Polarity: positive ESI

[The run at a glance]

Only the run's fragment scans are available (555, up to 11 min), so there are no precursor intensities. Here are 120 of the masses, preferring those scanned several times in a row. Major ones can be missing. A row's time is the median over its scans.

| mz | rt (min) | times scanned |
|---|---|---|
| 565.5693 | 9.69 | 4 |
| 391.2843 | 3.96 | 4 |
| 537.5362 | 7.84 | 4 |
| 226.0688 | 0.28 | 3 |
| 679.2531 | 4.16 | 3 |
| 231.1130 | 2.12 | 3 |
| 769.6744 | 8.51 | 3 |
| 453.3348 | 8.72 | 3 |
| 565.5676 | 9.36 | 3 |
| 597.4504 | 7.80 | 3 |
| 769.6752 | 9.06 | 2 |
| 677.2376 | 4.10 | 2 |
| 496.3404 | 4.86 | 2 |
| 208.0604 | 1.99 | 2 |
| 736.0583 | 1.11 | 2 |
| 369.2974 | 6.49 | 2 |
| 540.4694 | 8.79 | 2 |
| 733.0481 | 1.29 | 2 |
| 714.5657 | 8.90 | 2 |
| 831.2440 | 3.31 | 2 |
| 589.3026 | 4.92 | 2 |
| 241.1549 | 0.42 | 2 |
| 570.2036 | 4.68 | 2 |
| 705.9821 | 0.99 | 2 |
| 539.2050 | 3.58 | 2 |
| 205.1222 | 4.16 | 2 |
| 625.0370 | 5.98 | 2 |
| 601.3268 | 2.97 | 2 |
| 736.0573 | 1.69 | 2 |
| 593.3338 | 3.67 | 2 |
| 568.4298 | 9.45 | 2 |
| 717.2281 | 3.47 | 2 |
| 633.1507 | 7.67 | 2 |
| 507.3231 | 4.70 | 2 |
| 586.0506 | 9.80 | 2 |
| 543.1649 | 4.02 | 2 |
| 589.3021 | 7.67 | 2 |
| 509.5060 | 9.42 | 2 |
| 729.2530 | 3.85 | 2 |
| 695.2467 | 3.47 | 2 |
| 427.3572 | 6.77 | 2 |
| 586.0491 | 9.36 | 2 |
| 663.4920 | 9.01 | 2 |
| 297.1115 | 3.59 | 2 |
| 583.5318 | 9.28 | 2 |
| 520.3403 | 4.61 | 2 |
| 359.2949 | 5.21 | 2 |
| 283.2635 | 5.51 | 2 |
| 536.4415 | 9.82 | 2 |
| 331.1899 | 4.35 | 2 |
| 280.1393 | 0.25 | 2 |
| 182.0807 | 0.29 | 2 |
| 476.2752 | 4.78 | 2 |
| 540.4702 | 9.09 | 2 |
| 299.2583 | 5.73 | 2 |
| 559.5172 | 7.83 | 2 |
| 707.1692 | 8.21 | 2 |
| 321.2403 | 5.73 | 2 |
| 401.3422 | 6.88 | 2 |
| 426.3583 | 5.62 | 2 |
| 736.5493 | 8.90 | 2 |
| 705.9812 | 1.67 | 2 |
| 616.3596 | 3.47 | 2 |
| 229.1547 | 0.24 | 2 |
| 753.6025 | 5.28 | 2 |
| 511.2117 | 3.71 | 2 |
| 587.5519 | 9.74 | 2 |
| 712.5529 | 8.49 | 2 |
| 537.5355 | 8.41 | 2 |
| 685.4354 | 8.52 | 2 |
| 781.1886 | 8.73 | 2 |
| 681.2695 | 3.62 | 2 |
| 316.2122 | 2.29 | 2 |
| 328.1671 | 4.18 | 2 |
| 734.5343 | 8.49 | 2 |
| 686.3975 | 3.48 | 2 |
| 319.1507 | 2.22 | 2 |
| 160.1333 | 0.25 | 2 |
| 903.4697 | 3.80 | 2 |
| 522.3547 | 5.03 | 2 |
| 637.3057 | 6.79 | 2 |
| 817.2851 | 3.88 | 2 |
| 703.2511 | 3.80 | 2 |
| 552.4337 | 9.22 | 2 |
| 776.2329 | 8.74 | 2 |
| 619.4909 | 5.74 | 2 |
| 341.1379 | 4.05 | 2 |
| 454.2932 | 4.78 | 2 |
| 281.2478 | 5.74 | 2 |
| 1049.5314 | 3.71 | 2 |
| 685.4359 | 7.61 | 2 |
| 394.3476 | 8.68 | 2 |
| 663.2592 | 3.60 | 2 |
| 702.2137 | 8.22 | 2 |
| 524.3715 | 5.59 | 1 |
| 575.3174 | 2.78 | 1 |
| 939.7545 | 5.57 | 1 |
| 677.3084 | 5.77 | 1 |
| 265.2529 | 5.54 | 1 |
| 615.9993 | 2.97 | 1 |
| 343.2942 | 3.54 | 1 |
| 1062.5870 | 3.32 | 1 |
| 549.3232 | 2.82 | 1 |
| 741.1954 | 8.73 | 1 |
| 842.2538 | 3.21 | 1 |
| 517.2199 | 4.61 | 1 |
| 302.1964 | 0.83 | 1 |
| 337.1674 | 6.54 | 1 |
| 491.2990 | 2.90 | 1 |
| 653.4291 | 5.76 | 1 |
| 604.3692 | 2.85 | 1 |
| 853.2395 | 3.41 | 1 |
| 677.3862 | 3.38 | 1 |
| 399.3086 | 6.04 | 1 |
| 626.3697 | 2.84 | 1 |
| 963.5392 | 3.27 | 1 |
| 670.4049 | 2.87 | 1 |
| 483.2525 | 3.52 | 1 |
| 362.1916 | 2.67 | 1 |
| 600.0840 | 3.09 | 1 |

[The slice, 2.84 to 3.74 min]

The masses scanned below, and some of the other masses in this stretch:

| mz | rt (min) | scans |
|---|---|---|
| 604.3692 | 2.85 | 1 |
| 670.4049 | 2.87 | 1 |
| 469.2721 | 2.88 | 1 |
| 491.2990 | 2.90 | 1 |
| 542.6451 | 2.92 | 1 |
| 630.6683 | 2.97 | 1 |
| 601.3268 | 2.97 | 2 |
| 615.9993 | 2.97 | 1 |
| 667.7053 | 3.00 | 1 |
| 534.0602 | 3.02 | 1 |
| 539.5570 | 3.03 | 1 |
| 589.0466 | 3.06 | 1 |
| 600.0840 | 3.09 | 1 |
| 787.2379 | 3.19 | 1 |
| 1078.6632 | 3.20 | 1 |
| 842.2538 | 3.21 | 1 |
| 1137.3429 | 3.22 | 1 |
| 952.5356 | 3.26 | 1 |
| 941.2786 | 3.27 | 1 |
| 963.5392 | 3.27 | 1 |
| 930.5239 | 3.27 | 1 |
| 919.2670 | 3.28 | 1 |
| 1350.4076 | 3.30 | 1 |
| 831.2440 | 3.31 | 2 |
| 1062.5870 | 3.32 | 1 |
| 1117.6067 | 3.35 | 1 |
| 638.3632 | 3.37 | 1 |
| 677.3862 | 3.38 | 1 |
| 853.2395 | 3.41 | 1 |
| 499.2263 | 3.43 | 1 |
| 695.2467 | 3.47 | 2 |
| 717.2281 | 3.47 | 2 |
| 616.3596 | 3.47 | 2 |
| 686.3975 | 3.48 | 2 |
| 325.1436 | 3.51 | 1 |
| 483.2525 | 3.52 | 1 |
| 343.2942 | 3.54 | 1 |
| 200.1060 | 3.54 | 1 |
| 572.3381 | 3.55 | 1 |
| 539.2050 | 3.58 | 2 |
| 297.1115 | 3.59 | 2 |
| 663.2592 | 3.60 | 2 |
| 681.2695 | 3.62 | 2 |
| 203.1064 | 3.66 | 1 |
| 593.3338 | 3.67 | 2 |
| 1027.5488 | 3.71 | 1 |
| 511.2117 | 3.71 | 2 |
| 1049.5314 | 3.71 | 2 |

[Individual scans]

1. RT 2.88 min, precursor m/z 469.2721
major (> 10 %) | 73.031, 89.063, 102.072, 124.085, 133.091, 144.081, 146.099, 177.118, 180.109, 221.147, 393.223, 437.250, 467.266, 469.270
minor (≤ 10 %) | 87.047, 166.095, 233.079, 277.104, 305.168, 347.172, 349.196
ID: Tentative composition C27H42KO4+. Another ion of the same compound would help confirm this. Some main peaks are unassigned, so the spectrum may be mixed.

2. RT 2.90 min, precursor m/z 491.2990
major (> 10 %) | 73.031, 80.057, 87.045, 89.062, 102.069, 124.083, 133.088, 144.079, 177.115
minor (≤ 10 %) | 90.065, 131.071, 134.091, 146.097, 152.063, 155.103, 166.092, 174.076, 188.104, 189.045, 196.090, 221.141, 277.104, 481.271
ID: Small ions: 146.097 C10H12N+, 131.071 C6H11O3+.

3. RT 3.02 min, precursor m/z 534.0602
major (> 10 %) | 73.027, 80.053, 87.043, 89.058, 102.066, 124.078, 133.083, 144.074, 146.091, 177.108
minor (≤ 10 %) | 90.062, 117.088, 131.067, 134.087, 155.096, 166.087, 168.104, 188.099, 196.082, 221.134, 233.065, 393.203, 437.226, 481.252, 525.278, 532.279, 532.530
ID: Small ions: 166.087 C9H12NO2+, 102.066 C3H8N3O+.

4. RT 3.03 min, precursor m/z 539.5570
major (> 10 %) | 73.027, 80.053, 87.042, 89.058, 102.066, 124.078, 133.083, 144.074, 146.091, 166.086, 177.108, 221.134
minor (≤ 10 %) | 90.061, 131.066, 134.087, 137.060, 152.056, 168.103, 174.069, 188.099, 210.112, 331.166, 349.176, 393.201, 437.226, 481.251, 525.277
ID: Small ions: 137.060 C8H9O2+, 102.066 C3H8N3O+.

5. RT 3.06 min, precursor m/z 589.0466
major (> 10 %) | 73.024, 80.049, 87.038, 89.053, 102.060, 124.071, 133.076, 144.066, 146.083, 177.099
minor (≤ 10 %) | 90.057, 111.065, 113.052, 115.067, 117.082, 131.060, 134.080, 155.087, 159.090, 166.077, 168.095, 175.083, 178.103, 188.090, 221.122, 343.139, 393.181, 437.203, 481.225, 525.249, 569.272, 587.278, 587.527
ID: Small ions: 144.066 C6H10NO3+, 133.076 C8H9N2+, 131.060 C8H7N2+.

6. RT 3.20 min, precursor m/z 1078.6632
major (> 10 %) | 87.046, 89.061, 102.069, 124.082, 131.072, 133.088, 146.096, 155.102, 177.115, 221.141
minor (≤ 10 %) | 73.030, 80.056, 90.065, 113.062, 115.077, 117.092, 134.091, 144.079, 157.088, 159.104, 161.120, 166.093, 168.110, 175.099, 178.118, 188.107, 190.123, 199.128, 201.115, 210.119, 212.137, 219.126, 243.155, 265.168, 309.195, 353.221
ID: Tentative composition C47H100NO25+. Confidence 0.52.
Peak formulas, by exact mass: 221.141 = C13H19NO2+• | 177.115 = C11H15NO+•

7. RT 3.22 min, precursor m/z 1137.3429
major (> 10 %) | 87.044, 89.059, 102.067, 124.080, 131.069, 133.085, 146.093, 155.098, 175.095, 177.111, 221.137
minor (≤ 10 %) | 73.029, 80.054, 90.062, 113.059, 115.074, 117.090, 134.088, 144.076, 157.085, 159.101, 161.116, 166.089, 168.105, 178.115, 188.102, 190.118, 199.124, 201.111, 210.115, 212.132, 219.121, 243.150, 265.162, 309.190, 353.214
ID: Small ions: 144.076 C5H10N3O2+, 89.059 C4H9O2+, 87.044 C4H7O2+.

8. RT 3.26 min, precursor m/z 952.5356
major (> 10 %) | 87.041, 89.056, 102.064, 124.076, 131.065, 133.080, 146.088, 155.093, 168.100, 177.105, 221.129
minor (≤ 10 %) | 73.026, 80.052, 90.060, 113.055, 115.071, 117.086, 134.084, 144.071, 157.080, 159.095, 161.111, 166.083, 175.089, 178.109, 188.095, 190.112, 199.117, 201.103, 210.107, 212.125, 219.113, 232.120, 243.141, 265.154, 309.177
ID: Small ions: 155.093 C6H11N4O+, 124.076 C7H10NO+.

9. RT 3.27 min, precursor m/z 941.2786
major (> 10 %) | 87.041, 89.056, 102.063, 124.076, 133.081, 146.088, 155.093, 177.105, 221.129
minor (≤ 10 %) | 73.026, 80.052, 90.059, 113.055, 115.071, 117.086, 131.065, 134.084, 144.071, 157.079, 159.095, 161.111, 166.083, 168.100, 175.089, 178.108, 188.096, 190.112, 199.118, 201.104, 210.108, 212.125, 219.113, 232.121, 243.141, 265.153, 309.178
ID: Small ions: 155.093 C6H11N4O+, 124.076 C7H10NO+.

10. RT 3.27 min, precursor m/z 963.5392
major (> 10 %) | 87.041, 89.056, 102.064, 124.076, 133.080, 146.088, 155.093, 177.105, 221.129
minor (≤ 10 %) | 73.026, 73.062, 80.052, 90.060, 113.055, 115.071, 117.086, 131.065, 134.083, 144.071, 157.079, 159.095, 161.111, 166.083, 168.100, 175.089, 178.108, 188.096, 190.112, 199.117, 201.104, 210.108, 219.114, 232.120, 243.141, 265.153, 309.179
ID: Small ions: 155.093 C6H11N4O+, 124.076 C7H10NO+.

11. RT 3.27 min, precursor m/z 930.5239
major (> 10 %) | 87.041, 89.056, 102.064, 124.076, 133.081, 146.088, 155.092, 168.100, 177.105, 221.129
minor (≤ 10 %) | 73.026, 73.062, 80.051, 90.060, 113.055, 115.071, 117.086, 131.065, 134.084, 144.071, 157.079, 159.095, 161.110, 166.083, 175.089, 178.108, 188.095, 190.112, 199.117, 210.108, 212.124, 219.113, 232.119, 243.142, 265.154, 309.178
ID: Small ions: 155.092 C6H11N4O+, 124.076 C7H10NO+.

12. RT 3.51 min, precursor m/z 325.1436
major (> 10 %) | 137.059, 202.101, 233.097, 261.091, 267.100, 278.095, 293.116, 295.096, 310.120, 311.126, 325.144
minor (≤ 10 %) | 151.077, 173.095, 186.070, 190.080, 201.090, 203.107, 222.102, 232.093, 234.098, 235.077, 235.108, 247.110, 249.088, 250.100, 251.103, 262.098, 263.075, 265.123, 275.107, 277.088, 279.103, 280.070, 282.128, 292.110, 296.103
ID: Ion formula C20H21O4+; adduct and structure open. Confidence 0.99.
Peak formulas, by exact mass: 325.144 = C20H21O4+ precursor | 310.120 = C19H18O4+• | 295.096 = C18H15O4+ | 293.116 = C19H17O3+ | 279.103 = C18H15O3+ | 278.095 = C18H14O3+• | 275.107 = C19H15O2+ | 265.123 = C18H17O2+ | 261.091 = C18H13O2+ | 233.097 = C17H13O+ | 203.107 = C13H15O2+ | 201.090 = C13H13O2+ | 137.059 = C8H9O2+
Chance of each structure for C20H20O4 [M+H]+: COc1cc(-c2c(C)c(C)cc3cc(OC)c(O)cc23)ccc1O: 30% | none of these: 70%

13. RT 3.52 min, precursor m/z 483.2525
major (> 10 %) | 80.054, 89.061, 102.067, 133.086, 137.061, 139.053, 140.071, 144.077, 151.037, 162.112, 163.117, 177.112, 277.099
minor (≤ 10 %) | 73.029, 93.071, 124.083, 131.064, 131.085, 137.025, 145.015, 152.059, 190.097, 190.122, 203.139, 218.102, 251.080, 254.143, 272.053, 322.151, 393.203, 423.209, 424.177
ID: Small ions: 140.071 C7H10NO2+, 131.085 C10H11+, 73.029 C3H5O2+.

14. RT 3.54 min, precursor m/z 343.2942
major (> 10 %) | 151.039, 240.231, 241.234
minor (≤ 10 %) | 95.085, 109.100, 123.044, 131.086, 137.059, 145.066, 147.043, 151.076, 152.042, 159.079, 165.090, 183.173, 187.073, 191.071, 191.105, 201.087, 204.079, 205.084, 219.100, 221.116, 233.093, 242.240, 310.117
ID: Ion formula C19H39N2O3+; adduct and structure open. Confidence 1.00. Class: Carboxylic acids and derivatives.
Peak formulas, by exact mass: 240.231 = C15H30NO+ | 137.059 = C8H9O2+

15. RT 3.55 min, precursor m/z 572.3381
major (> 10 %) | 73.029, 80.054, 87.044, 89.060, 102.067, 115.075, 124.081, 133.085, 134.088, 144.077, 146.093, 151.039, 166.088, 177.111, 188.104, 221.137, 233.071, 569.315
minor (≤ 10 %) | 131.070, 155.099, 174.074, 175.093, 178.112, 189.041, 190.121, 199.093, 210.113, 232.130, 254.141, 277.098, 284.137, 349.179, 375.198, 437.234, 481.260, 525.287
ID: Small ions: 144.077 C5H10N3O2+, 89.060 C4H9O2+, 87.044 C4H7O2+, 73.029 C3H5O2+.

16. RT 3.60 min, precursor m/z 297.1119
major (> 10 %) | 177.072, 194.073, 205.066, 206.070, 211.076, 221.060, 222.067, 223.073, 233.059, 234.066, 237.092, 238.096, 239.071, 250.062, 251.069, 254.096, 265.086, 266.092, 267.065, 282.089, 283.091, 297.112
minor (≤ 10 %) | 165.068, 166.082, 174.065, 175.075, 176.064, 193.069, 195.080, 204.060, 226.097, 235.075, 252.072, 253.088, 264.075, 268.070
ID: Ion formula C18H17O4+; adduct and structure open. Confidence 1.00.
Peak formulas, by exact mass: 297.112 = C18H17O4+ precursor | 282.089 = C17H14O4+• | 267.065 = C16H11O4+ | 265.086 = C17H13O3+ | 250.062 = C16H10O3+• | 239.071 = C15H11O3+ | 237.092 = C16H13O2+ | 235.075 = C16H11O2+ | 222.067 = C15H10O2+• | 221.060 = C15H9O2+ | 211.076 = C14H11O2+ | 205.066 = C15H9O+ | 195.080 = C14H11O+ | 194.073 = C14H10O+• | 175.075 = C11H11O2+

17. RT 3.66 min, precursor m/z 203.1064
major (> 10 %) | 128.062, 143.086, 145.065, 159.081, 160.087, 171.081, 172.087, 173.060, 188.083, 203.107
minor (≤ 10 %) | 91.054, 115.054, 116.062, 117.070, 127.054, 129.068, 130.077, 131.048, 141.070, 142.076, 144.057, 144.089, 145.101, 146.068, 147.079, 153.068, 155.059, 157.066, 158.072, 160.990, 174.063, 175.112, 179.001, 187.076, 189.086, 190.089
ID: Ion formula C13H15O2+; adduct and structure open. Confidence 1.00.
Peak formulas, by exact mass: 203.107 = C13H15O2+ precursor | 188.083 = C12H12O2+• | 173.060 = C11H9O2+ | 172.087 = C12H12O+• | 171.081 = C12H11O+ | 160.087 = C11H12O+• | 159.081 = C11H11O+ | 157.066 = C11H9O+ | 145.065 = C10H9O+ | 143.086 = C11H11+ | 141.070 = C11H9+ | 128.062 = C10H8+• | 117.070 = C9H9+ | 115.054 = C9H7+

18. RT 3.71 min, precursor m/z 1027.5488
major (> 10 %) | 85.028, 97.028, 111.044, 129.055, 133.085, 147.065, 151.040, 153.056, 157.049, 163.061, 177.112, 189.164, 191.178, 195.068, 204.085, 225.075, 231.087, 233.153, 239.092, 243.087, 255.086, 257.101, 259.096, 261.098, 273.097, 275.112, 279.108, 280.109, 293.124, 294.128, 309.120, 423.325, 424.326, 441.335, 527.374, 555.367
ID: Likely formula C52H82O20 ([M+H]+, ion C52H83O20+). Confidence 0.95.
Peak formulas, by exact mass: 441.335 = C29H45O3+ | 423.325 = C29H43O2+ | 293.124 = C12H21O8+ | 279.108 = C11H19O8+ | 275.112 = C12H19O7+ | 273.097 = C12H17O7+ | 259.096 = C15H15O4+ | 255.086 = C12H15O6+ | 243.087 = C11H15O6+ | 239.092 = C12H15O5+ | 231.087 = C10H15O6+ | 225.075 = C11H13O5+ | 189.164 = C14H21+ | 177.112 = C8H17O4+ | 163.061 = C6H11O5+ | 157.049 = C7H9O4+ | 147.065 = C6H11O4+ | 133.085 = C6H13O3+ | 129.055 = C6H9O3+ | 111.044 = C6H7O2+ | 97.028 = C5H5O2+ | 85.028 = C4H5O2+
Chance of each structure for C52H82O20 [M+H]+: C=C1CCC2(C(=O)OC3OC(CO)C(O)C(O)C3O)CCC3(C)C(=CCC4C5(C)CCC(OC6OCC(O)C(O)C6OC6OC(C)C(O)C(OC7OC(C)C(O)C(O)C7O)C6O)C(C)(C)C5CCC43C)C2C1 (in silico): 17% | C=C1CCC2(C(=O)O)CCC3(C)C(=CCC4C5(C)CCC(OC6OCC(O)C(O)C6OC6OC(C)C(O)C(OC7OC(CO)C(O)C(OC8OC(C)C(O)C(O)C8O)C7O)C6O)C(C)(C)C5CCC43C)C2C1: 8% | none of these: 75%

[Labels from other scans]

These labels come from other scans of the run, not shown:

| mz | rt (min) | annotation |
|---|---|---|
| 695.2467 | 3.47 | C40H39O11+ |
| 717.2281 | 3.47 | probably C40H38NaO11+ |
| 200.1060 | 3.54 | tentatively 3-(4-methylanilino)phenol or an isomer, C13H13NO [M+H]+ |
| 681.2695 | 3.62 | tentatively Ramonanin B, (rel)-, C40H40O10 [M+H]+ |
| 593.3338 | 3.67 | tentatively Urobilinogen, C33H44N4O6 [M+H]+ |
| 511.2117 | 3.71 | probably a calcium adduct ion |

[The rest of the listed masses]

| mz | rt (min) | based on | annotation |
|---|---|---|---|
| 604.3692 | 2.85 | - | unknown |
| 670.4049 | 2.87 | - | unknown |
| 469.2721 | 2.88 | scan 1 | tentatively C27H42KO4+ (the spectrum may be mixed) |
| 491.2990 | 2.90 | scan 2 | unknown |
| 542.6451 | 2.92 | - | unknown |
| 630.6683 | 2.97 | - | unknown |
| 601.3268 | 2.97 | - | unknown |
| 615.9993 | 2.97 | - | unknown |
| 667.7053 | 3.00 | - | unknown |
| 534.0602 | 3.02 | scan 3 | unknown |
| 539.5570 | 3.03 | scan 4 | unknown |
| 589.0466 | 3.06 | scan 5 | unknown |
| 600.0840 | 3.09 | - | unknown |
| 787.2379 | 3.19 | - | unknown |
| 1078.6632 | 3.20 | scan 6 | tentatively C47H100NO25+ |
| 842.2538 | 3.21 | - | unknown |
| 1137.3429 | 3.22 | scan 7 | unknown |
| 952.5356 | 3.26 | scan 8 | unknown |
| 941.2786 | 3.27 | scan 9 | unknown |
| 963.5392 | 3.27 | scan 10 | unknown |
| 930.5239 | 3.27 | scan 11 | unknown |
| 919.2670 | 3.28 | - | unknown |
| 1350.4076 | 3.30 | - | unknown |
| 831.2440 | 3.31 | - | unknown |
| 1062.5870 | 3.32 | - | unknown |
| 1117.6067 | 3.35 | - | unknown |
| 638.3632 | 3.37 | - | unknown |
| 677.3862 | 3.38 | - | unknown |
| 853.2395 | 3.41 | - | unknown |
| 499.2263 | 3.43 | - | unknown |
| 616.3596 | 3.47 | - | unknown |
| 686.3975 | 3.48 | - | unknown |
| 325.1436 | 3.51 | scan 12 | C20H21O4+ |
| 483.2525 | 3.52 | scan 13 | unknown |
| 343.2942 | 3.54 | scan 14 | C19H39N2O3+ |
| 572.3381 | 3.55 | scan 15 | unknown |
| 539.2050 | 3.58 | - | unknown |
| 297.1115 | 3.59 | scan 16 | C18H17O4+ |
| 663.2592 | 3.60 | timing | probably [M+H-H2O]+ of the molecule that gives 681.2695 (tentatively Ramonanin B, (rel)-) |
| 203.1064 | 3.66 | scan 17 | C13H15O2+ |
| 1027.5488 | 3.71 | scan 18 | probably C52H82O20 [M+H]+ |
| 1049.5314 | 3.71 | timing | probably [M+Na]+ of the molecule that gives 1027.5488 (C52H82O20) |

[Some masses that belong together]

- At 3.62 min, 2 masses probably come from one molecule, tentatively Ramonanin B, (rel)- (C40H40O10): 681.2695 [M+H]+ and 663.2592 [M+H-H2O]+.
- At 3.71 min, 2 masses probably come from one molecule, C52H82O20: 1027.5488 [M+H]+ and 1049.5314 [M+Na]+.